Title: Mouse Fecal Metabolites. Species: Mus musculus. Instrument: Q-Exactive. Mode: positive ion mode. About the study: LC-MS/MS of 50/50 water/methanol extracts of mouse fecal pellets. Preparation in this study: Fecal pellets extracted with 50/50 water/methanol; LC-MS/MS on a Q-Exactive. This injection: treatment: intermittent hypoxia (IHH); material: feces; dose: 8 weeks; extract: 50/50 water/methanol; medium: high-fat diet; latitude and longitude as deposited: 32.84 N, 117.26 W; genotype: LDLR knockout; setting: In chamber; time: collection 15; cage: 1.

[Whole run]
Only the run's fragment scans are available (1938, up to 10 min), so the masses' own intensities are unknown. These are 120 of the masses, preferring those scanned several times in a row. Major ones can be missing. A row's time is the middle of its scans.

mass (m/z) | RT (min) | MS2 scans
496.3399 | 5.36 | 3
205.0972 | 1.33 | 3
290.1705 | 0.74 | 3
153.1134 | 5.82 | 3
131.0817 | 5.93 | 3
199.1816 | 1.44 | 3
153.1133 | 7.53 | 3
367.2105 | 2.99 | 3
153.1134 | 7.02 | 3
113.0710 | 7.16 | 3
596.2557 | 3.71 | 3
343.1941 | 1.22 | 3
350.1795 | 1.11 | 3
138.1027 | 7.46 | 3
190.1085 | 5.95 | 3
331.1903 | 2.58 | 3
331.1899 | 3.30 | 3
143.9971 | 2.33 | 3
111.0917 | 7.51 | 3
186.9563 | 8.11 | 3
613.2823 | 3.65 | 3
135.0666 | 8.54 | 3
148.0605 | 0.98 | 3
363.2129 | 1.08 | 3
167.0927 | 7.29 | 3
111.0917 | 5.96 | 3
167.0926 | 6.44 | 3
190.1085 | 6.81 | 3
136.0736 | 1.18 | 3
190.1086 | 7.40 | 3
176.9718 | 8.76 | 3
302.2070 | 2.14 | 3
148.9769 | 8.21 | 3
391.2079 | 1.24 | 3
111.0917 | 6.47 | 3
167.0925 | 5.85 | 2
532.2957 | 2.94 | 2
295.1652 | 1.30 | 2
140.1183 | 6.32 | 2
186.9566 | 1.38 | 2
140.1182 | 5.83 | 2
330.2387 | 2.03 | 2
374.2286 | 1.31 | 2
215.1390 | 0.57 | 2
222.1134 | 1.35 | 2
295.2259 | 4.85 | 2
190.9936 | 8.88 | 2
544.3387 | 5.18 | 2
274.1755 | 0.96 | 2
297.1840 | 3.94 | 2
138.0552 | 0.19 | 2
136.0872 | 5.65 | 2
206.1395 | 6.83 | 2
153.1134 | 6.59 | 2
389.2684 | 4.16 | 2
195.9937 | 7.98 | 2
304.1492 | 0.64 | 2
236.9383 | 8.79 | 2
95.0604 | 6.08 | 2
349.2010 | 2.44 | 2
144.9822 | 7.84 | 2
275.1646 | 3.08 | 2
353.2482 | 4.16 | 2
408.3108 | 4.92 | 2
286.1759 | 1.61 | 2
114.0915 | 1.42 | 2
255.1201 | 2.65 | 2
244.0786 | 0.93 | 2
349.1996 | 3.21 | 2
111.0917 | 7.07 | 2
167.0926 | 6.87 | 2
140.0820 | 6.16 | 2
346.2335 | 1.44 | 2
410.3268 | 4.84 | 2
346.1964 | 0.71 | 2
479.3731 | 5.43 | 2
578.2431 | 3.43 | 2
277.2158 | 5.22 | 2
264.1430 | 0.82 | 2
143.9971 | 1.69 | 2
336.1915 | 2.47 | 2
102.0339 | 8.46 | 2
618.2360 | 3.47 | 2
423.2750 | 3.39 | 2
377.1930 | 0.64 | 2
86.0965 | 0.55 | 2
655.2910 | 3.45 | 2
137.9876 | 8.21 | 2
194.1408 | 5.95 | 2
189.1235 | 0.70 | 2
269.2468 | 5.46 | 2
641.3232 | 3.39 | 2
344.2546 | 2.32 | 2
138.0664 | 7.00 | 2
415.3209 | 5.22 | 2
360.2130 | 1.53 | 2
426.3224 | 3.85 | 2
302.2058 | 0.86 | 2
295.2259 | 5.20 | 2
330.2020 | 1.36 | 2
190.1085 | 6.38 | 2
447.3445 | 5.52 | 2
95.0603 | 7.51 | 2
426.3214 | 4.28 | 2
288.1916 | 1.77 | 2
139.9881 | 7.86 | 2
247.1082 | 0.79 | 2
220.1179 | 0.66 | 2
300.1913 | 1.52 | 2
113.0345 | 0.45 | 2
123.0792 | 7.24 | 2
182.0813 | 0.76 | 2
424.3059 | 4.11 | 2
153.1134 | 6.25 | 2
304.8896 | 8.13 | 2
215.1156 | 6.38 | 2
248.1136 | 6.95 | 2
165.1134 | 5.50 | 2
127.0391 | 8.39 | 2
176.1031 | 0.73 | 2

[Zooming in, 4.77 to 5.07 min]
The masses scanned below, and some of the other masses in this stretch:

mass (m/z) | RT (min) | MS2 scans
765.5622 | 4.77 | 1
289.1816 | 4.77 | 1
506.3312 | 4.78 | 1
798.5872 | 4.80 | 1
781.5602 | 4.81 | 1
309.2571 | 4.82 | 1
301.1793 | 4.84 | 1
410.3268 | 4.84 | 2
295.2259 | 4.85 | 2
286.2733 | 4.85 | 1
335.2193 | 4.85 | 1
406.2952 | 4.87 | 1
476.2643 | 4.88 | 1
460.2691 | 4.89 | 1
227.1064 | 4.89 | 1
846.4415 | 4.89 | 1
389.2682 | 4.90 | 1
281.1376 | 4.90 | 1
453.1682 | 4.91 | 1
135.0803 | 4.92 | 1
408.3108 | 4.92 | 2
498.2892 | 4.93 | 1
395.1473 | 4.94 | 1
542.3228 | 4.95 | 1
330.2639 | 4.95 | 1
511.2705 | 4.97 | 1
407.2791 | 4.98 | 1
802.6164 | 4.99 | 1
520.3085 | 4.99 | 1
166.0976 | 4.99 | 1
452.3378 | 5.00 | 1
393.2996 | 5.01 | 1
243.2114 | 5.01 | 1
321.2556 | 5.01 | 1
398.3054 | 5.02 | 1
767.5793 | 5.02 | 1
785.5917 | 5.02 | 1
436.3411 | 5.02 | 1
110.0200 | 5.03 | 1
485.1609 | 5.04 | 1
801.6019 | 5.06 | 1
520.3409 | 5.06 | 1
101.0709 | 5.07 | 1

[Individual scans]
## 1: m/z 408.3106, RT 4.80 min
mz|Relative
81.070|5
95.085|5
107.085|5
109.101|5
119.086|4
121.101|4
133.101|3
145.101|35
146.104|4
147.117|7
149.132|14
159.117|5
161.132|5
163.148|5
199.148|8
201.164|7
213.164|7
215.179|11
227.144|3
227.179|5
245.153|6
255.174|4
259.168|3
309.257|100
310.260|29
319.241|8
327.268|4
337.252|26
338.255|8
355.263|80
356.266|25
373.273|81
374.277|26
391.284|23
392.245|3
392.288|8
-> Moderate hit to 12-Ketolithocholic acid, CC(CCC(=O)O)C1CCC2C3CCC4CC(O)CCC4(C)C3CC(=O)C12C; C24H38O4 as [M+NH4]+. The formula is firmer than the structure. Class: Lipids and lipid-like molecules > Steroids and steroid derivatives.
Peak formulas, by exact mass:
- 391.284 C24H39O4+ loss of NH3
- 373.273 C24H37O3+ loss of H2O + NH3
- 355.263 C24H35O2+ loss of 2 H2O + NH3
- 337.252 C24H33O+
- 309.257 C23H33+
- 215.179 C16H23+
- 213.164 C16H21+
- 201.164 C15H21+
- 199.148 C15H19+
- 163.148 C12H19+
- 161.132 C12H17+
- 159.117 C12H15+
- 149.132 C11H17+
- 147.117 C11H15+
- 145.101 C11H13+
- 133.101 C10H13+
- 121.101 C9H13+
- 119.086 C9H11+
- 109.101 C8H13+
- 107.085 C8H11+
- 95.085 C7H11+
- 81.070 C6H9+

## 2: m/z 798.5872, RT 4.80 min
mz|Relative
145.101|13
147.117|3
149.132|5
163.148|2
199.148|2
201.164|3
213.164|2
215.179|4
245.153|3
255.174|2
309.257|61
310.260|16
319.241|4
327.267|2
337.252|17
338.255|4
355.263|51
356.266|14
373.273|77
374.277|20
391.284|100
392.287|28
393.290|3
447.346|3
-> The ion is C48H80NO8+. This ion alone may not settle the call. Estimated probability 0.94.
Peak formulas, by exact mass:
- 391.284 C24H39O4+
- 373.273 C24H37O3+
- 355.263 C24H35O2+
- 337.252 C24H33O+
- 319.241 C24H31+
- 309.257 C23H33+
- 215.179 C16H23+
- 149.132 C11H17+
- 145.101 C11H13+

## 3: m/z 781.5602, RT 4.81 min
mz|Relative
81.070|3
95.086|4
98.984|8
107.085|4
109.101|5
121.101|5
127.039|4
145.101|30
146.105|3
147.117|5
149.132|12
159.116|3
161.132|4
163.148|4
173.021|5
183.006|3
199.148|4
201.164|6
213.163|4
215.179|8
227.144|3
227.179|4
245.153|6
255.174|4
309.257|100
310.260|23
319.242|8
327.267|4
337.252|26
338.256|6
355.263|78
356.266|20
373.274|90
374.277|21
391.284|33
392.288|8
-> The ion is C48H77O8+. Estimated probability 1.00. Class: Steroids and steroid derivatives.
Peak formulas, by exact mass:
- 391.284 C24H39O4+
- 373.274 C24H37O3+
- 355.263 C24H35O2+
- 337.252 C24H33O+
- 319.242 C24H31+
- 309.257 C23H33+
- 245.153 C16H21O2+
- 227.179 C17H23+
- 215.179 C16H23+
- 213.163 C16H21+
- 201.164 C15H21+
- 199.148 C15H19+
- 161.132 C12H17+
- 149.132 C11H17+
- 147.117 C11H15+
- 145.101 C11H13+
- 127.039 C6H7O3+
- 121.101 C9H13+
- 109.101 C8H13+
- 107.085 C8H11+
- 95.086 C7H11+

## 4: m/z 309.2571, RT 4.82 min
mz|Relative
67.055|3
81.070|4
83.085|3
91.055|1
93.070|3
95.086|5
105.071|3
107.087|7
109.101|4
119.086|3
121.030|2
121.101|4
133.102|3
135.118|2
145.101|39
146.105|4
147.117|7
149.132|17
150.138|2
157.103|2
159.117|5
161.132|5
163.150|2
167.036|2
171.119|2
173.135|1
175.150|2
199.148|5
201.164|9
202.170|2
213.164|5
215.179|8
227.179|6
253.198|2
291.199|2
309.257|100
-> The ion is C23H33+. Possibly formed in the source. Estimated probability 0.91.
Peak formulas, by exact mass:
- 309.257 precursor
- 227.179 C17H23+ loss of C6H10
- 215.179 C16H23+ loss of C7H10
- 213.164 C16H21+ loss of C7H12
- 201.164 C15H21+
- 199.148 C15H19+
- 161.132 C12H17+
- 159.117 C12H15+
- 149.132 C11H17+
- 147.117 C11H15+
- 145.101 C11H13+
- 133.102 C10H13+
- 121.101 C9H13+
- 119.086 C9H11+
- 109.101 C8H13+
- 107.087 C8H11+
- 95.086 C7H11+
- 93.070 C7H9+
- 83.085 C6H11+
- 81.070 C6H9+
- 67.055 C5H7+

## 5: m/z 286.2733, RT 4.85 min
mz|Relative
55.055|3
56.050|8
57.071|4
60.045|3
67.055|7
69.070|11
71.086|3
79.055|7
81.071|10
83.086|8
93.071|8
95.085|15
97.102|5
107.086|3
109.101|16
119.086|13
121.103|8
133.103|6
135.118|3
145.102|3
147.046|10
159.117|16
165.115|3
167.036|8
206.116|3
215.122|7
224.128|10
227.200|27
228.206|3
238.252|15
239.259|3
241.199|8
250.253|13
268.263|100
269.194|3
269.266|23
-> Ion C17H36NO2+, likely [M+H]+ of C17H35NO2; structure open. Estimated probability 0.96.
Peak formulas, by exact mass:
- 268.263 C17H34NO+ loss of H2O
- 250.253 C17H32N+ loss of 2 H2O
- 238.252 C16H32N+ loss of CH4O2
- 227.200 C14H27O2+ loss of C3H9N
- 119.086 C9H11+
- 109.101 C8H13+
- 97.102 C7H13+
- 95.085 C7H11+
- 93.071 C7H9+
- 83.086 C6H11+
- 81.071 C6H9+
- 79.055 C6H7+
- 69.070 C5H9+
- 67.055 C5H7+
- 56.050 C3H6N+

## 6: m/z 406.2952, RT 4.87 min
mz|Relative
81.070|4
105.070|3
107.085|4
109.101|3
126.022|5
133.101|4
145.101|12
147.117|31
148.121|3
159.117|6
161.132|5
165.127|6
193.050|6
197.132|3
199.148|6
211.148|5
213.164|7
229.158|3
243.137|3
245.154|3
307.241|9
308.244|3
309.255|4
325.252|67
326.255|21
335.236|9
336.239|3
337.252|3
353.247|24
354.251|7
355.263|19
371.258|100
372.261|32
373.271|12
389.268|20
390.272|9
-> Ion C24H40NO4+, likely [M+NH4]+ of C24H36O4; structure open. Estimated probability 0.98. Class: Steroids and steroid derivatives.
Possible structures for C24H36O4 [M+NH4]+ (probability):
- 3,12-Diketocholanic acid, CC(CCC(=O)O)C1CCC2C3CCC4CC(=O)CCC4(C)C3CC(=O)C12C 45%
- 3,7-Diketocholanic acid, CC(CCC(=O)O)C1CCC2C3C(=O)CC4CC(=O)CCC4(C)C3CCC12C 7%
- other 48%
Peak formulas, by exact mass:
- 389.268 C24H37O4+ loss of NH3
- 371.258 C24H35O3+ loss of H2O + NH3
- 353.247 C24H33O2+ loss of 2 H2O + NH3
- 335.236 C24H31O+
- 325.252 C23H33O+
- 307.241 C23H31+
- 213.164 C16H21+
- 211.148 C16H19+
- 199.148 C15H19+
- 193.050 C10H9O4+
- 165.127 C11H17O+
- 161.132 C12H17+
- 159.117 C12H15+
- 147.117 C11H15+
- 145.101 C11H13+
- 133.101 C10H13+
- 107.085 C8H11+

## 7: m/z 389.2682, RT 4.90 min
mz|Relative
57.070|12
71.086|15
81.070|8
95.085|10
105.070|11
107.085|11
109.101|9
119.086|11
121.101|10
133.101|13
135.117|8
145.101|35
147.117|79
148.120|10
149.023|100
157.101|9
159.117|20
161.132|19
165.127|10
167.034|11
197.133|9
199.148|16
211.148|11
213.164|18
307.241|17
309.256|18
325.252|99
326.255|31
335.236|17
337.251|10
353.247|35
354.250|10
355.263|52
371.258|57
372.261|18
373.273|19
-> Comes out with scan 6, and together they fit one molecule, C24H36O4, as [M+NH4]+ there and [M+H]+ here. The ion is then C24H37O4+.
Peak formulas, by exact mass:
- 371.258 C24H35O3+ loss of H2O
- 353.247 C24H33O2+ loss of 2 H2O
- 335.236 C24H31O+ loss of 3 H2O
- 325.252 C23H33O+ loss of CH2O2 + H2O
- 309.256 C23H33+ loss of CH4O4
- 307.241 C23H31+
- 213.164 C16H21+
- 211.148 C16H19+
- 199.148 C15H19+
- 197.133 C15H17+
- 167.034 C8H7O4+
- 165.127 C11H17O+
- 161.132 C12H17+
- 159.117 C12H15+
- 157.101 C12H13+
- 149.023 C8H5O3+
- 147.117 C11H15+
- 145.101 C11H13+
- 135.117 C10H15+
- 133.101 C10H13+
- 121.101 C9H13+
- 119.086 C9H11+
- 109.101 C8H13+
- 107.085 C8H11+
- 105.070 C8H9+
- 95.085 C7H11+
- 81.070 C6H9+
- 71.086 C5H11+
- 57.070 C4H9+

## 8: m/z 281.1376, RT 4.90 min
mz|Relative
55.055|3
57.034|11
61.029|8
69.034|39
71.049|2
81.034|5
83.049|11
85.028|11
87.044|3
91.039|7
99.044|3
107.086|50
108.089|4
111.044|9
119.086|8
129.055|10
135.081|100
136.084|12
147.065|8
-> The ion is C15H21O5+. Estimated probability 1.00.
Possible structures for C15H22O6 [M+H-H2O]+ (probability):
- Cc1ccc(C2OC(CO)C(O)C(C(O)CO)O2)cc1C 27%
- Cc1ccc(C2OCC(O)C(C(O)C(O)CO)O2)cc1C 9%
- Cc1ccc(C2OCC(O)C(C(O)C(O)CO)O2)c(C)c1 7%
- other 57%
Peak formulas, by exact mass:
- 147.065 C6H11O4+
- 135.081 C9H11O+
- 129.055 C6H9O3+
- 119.086 C9H11+
- 111.044 C6H7O2+
- 107.086 C8H11+
- 91.039 C3H7O3+
- 85.028 C4H5O2+
- 83.049 C5H7O+
- 81.034 C5H5O+
- 69.034 C4H5O+
- 61.029 C2H5O2+
- 57.034 C3H5O+

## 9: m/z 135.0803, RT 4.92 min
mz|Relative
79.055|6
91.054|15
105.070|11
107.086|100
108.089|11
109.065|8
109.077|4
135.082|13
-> The ion is C9H11O+. Estimated probability 1.00. Class: Benzene and substituted derivatives. Possibly formed in the source.
Peak formulas, by exact mass:
- 109.065 C7H9O+ loss of C2H2
- 107.086 C8H11+ loss of CO
- 105.070 C8H9+ loss of CH2O
- 91.054 C7H7+ loss of C2H4O
- 79.055 C6H7+ loss of C3H4O

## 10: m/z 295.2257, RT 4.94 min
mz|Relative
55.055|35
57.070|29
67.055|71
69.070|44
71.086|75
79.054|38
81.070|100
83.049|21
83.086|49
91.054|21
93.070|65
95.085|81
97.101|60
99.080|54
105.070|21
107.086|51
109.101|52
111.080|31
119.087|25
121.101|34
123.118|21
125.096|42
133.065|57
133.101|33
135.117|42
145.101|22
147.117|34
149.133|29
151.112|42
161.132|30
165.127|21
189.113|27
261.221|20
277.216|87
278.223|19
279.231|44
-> The ion is C18H31O3+. Estimated probability 1.00.
Peak formulas, by exact mass:
- 278.223 C18H30O2+•
- 277.216 C18H29O2+ loss of H2O
- 165.127 C11H17O+
- 161.132 C12H17+
- 151.112 C10H15O+
- 149.133 C11H17+
- 147.117 C11H15+
- 145.101 C11H13+
- 135.117 C10H15+
- 133.101 C10H13+
- 133.065 C9H9O+
- 125.096 C8H13O+
- 121.101 C9H13+
- 111.080 C7H11O+
- 109.101 C8H13+
- 107.086 C8H11+
- 105.070 C8H9+
- 99.080 C6H11O+
- 97.101 C7H13+
- 95.085 C7H11+
- 93.070 C7H9+
- 91.054 C7H7+
- 83.086 C6H11+
- 83.049 C5H7O+
- 81.070 C6H9+
- 79.054 C6H7+
- 71.086 C5H11+
- 69.070 C5H9+
- 67.055 C5H7+
- 57.070 C4H9+
- 55.055 C4H7+

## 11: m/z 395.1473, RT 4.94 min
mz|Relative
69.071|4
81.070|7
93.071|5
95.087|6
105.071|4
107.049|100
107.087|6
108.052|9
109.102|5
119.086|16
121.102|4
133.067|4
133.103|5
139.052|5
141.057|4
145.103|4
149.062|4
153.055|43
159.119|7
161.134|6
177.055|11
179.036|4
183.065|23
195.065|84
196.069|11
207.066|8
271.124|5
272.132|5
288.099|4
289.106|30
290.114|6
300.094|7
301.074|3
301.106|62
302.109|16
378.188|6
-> Ion C23H23O6+, likely [M+H]+ of C23H22O6; structure open. Estimated probability 1.00. Class: Diarylheptanoids.
Possible structures for C23H22O6 [M+H]+ (probability):
- COc1cc(O)c(Cc2ccccc2O)c(O)c1C(=O)CCc1ccc(O)cc1 47%
- other 53%
Peak formulas, by exact mass:
- 301.106 C17H17O5+ loss of C6H6O
- 289.106 C16H17O5+
- 207.066 C11H11O4+
- 195.065 C10H11O4+
- 183.065 C9H11O4+
- 177.055 C10H9O3+
- 153.055 C8H9O3+
- 119.086 C9H11+
- 109.102 C8H13+
- 107.049 C7H7O+
- 105.071 C8H9+
- 95.087 C7H11+
- 93.071 C7H9+
- 81.070 C6H9+

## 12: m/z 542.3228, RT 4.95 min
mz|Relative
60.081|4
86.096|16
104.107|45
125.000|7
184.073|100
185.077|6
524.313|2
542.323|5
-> lysophosphatidylcholine; LPC 20:5; C28H48NO7P; [M+H]+.
Peak formulas, by exact mass:
- 542.323 precursor
- 184.073 C5H15NO4P+
- 125.000 C2H6O4P+
- 104.107 C5H14NO+
- 86.096 C5H12N+
- 60.081 C3H10N+

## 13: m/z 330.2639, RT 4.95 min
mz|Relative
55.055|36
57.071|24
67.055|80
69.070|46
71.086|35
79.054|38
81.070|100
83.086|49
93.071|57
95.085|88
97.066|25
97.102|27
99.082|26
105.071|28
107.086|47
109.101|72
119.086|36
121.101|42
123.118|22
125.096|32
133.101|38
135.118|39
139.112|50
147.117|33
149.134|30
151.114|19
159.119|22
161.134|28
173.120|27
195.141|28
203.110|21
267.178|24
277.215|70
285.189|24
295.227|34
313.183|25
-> The ion is C18H36NO4+. Estimated probability 1.00.
Peak formulas, by exact mass:
- 295.227 C18H31O3+ loss of H2O + NH3
- 277.215 C18H29O2+ loss of 2 H2O + NH3
- 173.120 C12H15N+•
- 147.117 C11H15+
- 139.112 C9H15O+
- 133.101 C10H13+
- 125.096 C8H13O+
- 121.101 C9H13+
- 119.086 C9H11+
- 109.101 C8H13+
- 107.086 C8H11+
- 105.071 C8H9+
- 99.082 C6H11O+
- 97.102 C7H13+
- 97.066 C6H9O+
- 95.085 C7H11+
- 93.071 C7H9+
- 83.086 C6H11+
- 81.070 C6H9+
- 79.054 C6H7+
- 71.086 C5H11+
- 69.070 C5H9+
- 67.055 C5H7+
- 57.071 C4H9+
- 55.055 C4H7+

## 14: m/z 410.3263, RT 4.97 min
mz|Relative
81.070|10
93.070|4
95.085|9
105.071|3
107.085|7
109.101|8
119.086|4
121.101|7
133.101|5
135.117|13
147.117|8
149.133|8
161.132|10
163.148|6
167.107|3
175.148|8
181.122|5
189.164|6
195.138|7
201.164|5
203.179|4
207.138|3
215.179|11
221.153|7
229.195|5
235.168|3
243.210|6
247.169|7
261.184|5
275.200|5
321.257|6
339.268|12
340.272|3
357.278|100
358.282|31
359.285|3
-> Deoxycholic acid, C24H40O4, [M+NH4]+, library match (level 2). SMILES CC(CCC(=O)O)C1CCC2C3CCC4CC(O)CCC4(C)C3CC(O)C12C Alternative with the same formula: ChenoDeoxyCholic acid (CC(CCC(=O)O)C1CCC2C3C(O)CC4CC(O)CCC4(C)C3CCC12C). Belongs to Lipids and lipid-like molecules / Steroids and steroid derivatives.
Peak formulas, by exact mass:
- 357.278 C24H37O2+ loss of 2 H2O + NH3
- 339.268 C24H35O+
- 321.257 C24H33+
- 221.153 C14H21O2+
- 215.179 C16H23+
- 201.164 C15H21+
- 195.138 C12H19O2+
- 189.164 C14H21+
- 181.122 C11H17O2+
- 175.148 C13H19+
- 163.148 C12H19+
- 161.132 C12H17+
- 149.133 C11H17+
- 147.117 C11H15+
- 135.117 C10H15+
- 133.101 C10H13+
- 121.101 C9H13+
- 119.086 C9H11+
- 109.101 C8H13+
- 107.085 C8H11+
- 105.071 C8H9+
- 95.085 C7H11+
- 93.070 C7H9+
- 81.070 C6H9+

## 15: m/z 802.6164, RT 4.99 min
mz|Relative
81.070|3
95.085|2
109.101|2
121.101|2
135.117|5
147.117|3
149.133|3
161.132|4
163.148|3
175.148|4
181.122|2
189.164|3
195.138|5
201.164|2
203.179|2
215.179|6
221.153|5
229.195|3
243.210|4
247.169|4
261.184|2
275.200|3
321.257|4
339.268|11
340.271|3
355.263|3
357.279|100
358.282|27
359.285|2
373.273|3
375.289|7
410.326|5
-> The ion is C48H84NO8+. This ion alone may not settle the call. Estimated probability 0.98.
Peak formulas, by exact mass:
- 410.326 C24H44NO4+
- 375.289 C24H39O3+
- 357.279 C24H37O2+
- 339.268 C24H35O+
- 321.257 C24H33+
- 243.210 C18H27+
- 221.153 C14H21O2+
- 215.179 C16H23+
- 195.138 C12H19O2+
- 135.117 C10H15+

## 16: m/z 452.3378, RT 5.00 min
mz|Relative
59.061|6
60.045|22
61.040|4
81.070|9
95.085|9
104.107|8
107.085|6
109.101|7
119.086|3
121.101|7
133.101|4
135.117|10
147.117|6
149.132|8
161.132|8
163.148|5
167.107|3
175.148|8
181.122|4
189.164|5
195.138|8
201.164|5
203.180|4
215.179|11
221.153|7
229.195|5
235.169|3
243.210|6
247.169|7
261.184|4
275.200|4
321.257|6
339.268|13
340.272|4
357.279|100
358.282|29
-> The ion is C26H46NO5+. Estimated probability 0.99. Class: Steroids and steroid derivatives.
Peak formulas, by exact mass:
- 357.279 C24H37O2+
- 339.268 C24H35O+
- 321.257 C24H33+
- 275.200 C18H27O2+
- 261.184 C17H25O2+
- 247.169 C16H23O2+
- 243.210 C18H27+
- 229.195 C17H25+
- 221.153 C14H21O2+
- 215.179 C16H23+
- 203.180 C15H23+
- 201.164 C15H21+
- 195.138 C12H19O2+
- 189.164 C14H21+
- 181.122 C11H17O2+
- 175.148 C13H19+
- 163.148 C12H19+
- 161.132 C12H17+
- 149.132 C11H17+
- 147.117 C11H15+
- 135.117 C10H15+
- 133.101 C10H13+
- 121.101 C9H13+
- 109.101 C8H13+
- 107.085 C8H11+
- 95.085 C7H11+
- 81.070 C6H9+

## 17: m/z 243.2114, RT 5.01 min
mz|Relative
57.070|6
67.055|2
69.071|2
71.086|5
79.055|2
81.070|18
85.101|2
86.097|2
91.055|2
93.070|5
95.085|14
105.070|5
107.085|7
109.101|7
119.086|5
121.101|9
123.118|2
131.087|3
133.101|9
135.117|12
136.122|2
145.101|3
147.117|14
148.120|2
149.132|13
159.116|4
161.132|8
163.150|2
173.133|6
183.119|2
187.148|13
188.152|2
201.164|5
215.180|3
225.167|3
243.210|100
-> The ion is C18H27+. Estimated probability 1.00.
Peak formulas, by exact mass:
- 243.210 precursor
- 215.180 C16H23+ loss of C2H4
- 201.164 C15H21+ loss of C3H6
- 187.148 C14H19+ loss of C4H8
- 173.133 C13H17+ loss of C5H10
- 161.132 C12H17+ loss of C6H10
- 159.116 C12H15+ loss of C6H12
- 149.132 C11H17+ loss of C7H10
- 147.117 C11H15+ loss of C7H12
- 145.101 C11H13+ loss of C7H14
- 135.117 C10H15+
- 133.101 C10H13+
- 121.101 C9H13+
- 119.086 C9H11+
- 109.101 C8H13+
- 107.085 C8H11+
- 105.070 C8H9+
- 95.085 C7H11+
- 93.070 C7H9+
- 91.055 C7H7+
- 85.101 C6H13+
- 81.070 C6H9+
- 79.055 C6H7+
- 71.086 C5H11+
- 69.071 C5H9+
- 67.055 C5H7+
- 57.070 C4H9+

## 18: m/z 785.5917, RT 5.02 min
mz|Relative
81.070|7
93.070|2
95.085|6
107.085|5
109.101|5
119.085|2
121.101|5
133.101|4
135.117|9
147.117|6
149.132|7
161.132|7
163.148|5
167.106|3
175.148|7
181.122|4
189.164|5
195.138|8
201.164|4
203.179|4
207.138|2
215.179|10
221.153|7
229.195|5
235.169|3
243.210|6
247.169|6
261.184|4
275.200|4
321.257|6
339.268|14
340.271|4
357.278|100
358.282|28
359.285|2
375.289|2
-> The ion is C48H81O8+. Estimated probability 1.00. Class: Steroids and steroid derivatives.
Peak formulas, by exact mass:
- 357.278 C24H37O2+
- 339.268 C24H35O+
- 321.257 C24H33+
- 275.200 C18H27O2+
- 261.184 C17H25O2+
- 247.169 C16H23O2+
- 243.210 C18H27+
- 229.195 C17H25+
- 221.153 C14H21O2+
- 215.179 C16H23+
- 201.164 C15H21+
- 195.138 C12H19O2+
- 189.164 C14H21+
- 175.148 C13H19+
- 163.148 C12H19+
- 161.132 C12H17+
- 149.132 C11H17+
- 147.117 C11H15+
- 135.117 C10H15+
- 121.101 C9H13+
- 109.101 C8H13+
- 107.085 C8H11+
- 95.085 C7H11+
- 81.070 C6H9+

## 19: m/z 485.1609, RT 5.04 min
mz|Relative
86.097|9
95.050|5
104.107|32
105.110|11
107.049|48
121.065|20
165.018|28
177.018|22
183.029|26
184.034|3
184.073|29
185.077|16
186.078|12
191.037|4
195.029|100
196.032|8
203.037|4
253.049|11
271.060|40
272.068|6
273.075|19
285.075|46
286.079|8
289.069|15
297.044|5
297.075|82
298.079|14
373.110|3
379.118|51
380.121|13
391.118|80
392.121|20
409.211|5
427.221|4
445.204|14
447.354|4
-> Ion C29H25O7+, likely [M+H]+ of C29H24O7; structure open. Estimated probability 0.97. Class: Diarylheptanoids.
Peak formulas, by exact mass:
- 391.118 C23H19O6+ loss of C6H6O
- 379.118 C22H19O6+
- 297.075 C17H13O5+
- 289.069 C15H13O6+
- 285.075 C16H13O5+
- 273.075 C15H13O5+
- 271.060 C15H11O5+
- 253.049 C15H9O4+
- 195.029 C9H7O5+
- 183.029 C8H7O5+
- 177.018 C9H5O4+
- 165.018 C8H5O4+
- 121.065 C8H9O+
- 107.049 C7H7O+
- 95.050 C6H7O+

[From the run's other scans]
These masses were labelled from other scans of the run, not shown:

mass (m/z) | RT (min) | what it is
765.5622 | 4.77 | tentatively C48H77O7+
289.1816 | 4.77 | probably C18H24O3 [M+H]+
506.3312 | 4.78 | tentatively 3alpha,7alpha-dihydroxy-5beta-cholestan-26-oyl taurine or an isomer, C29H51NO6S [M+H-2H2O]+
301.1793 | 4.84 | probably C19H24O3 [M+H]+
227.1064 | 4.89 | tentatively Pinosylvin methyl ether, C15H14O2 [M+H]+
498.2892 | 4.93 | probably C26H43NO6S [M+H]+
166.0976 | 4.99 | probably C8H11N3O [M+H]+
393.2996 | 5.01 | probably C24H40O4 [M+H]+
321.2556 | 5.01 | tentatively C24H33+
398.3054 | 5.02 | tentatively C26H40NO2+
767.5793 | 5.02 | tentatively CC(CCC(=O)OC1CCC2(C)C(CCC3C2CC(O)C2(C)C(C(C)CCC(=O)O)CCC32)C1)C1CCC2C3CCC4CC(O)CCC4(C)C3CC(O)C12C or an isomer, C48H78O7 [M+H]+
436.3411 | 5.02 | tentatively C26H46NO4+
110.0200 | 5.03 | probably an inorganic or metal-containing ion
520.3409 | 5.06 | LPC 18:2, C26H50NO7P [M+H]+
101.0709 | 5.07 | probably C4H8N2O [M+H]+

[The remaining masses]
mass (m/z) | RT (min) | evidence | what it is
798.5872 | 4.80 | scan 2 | probably C48H80NO8+
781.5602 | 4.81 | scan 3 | C48H77O8+
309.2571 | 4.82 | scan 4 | probably C23H33+
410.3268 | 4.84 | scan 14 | putatively Deoxycholic acid or an isomer, C24H40O4 [M+NH4]+
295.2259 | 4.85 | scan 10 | C18H31O3+
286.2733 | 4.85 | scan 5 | probably C17H35NO2 [M+H]+
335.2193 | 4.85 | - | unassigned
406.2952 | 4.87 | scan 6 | probably C24H36O4 [M+NH4]+
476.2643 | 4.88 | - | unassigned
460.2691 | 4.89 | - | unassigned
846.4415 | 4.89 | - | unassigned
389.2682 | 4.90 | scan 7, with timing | probably [M+H]+ of the molecule that gives 406.2952 (C24H36O4)
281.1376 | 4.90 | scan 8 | C15H21O5+
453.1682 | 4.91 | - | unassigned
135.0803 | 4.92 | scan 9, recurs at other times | C9H11O+ (perhaps background, or a peak's tail)
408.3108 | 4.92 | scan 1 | tentatively 12-Ketolithocholic acid or an isomer, C24H38O4 [M+NH4]+
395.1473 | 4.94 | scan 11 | probably C23H22O6 [M+H]+
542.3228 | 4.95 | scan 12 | LPC 20:5, C28H48NO7P [M+H]+
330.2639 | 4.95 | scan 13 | C18H36NO4+
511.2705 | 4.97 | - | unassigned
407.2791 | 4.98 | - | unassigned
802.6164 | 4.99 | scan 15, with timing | probably [2M+NH4]+ of the molecule that gives 393.2996 (C24H40O4)
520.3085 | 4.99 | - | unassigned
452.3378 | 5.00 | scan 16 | C26H46NO5+
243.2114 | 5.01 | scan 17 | C18H27+
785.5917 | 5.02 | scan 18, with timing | probably [2M+H]+ of the molecule that gives 393.2996 (C24H40O4)
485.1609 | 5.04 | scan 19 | probably C29H24O7 [M+H]+
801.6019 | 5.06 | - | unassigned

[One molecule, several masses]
- At 4.87 min, 2 masses probably come from one molecule, C24H36O4: 406.2952 [M+NH4]+ and 389.2682 [M+H]+.
- At 5.01 min, 3 masses probably come from one molecule, C24H40O4: 393.2996 [M+H]+, 785.5917 [2M+H]+ and 802.6164 [2M+NH4]+.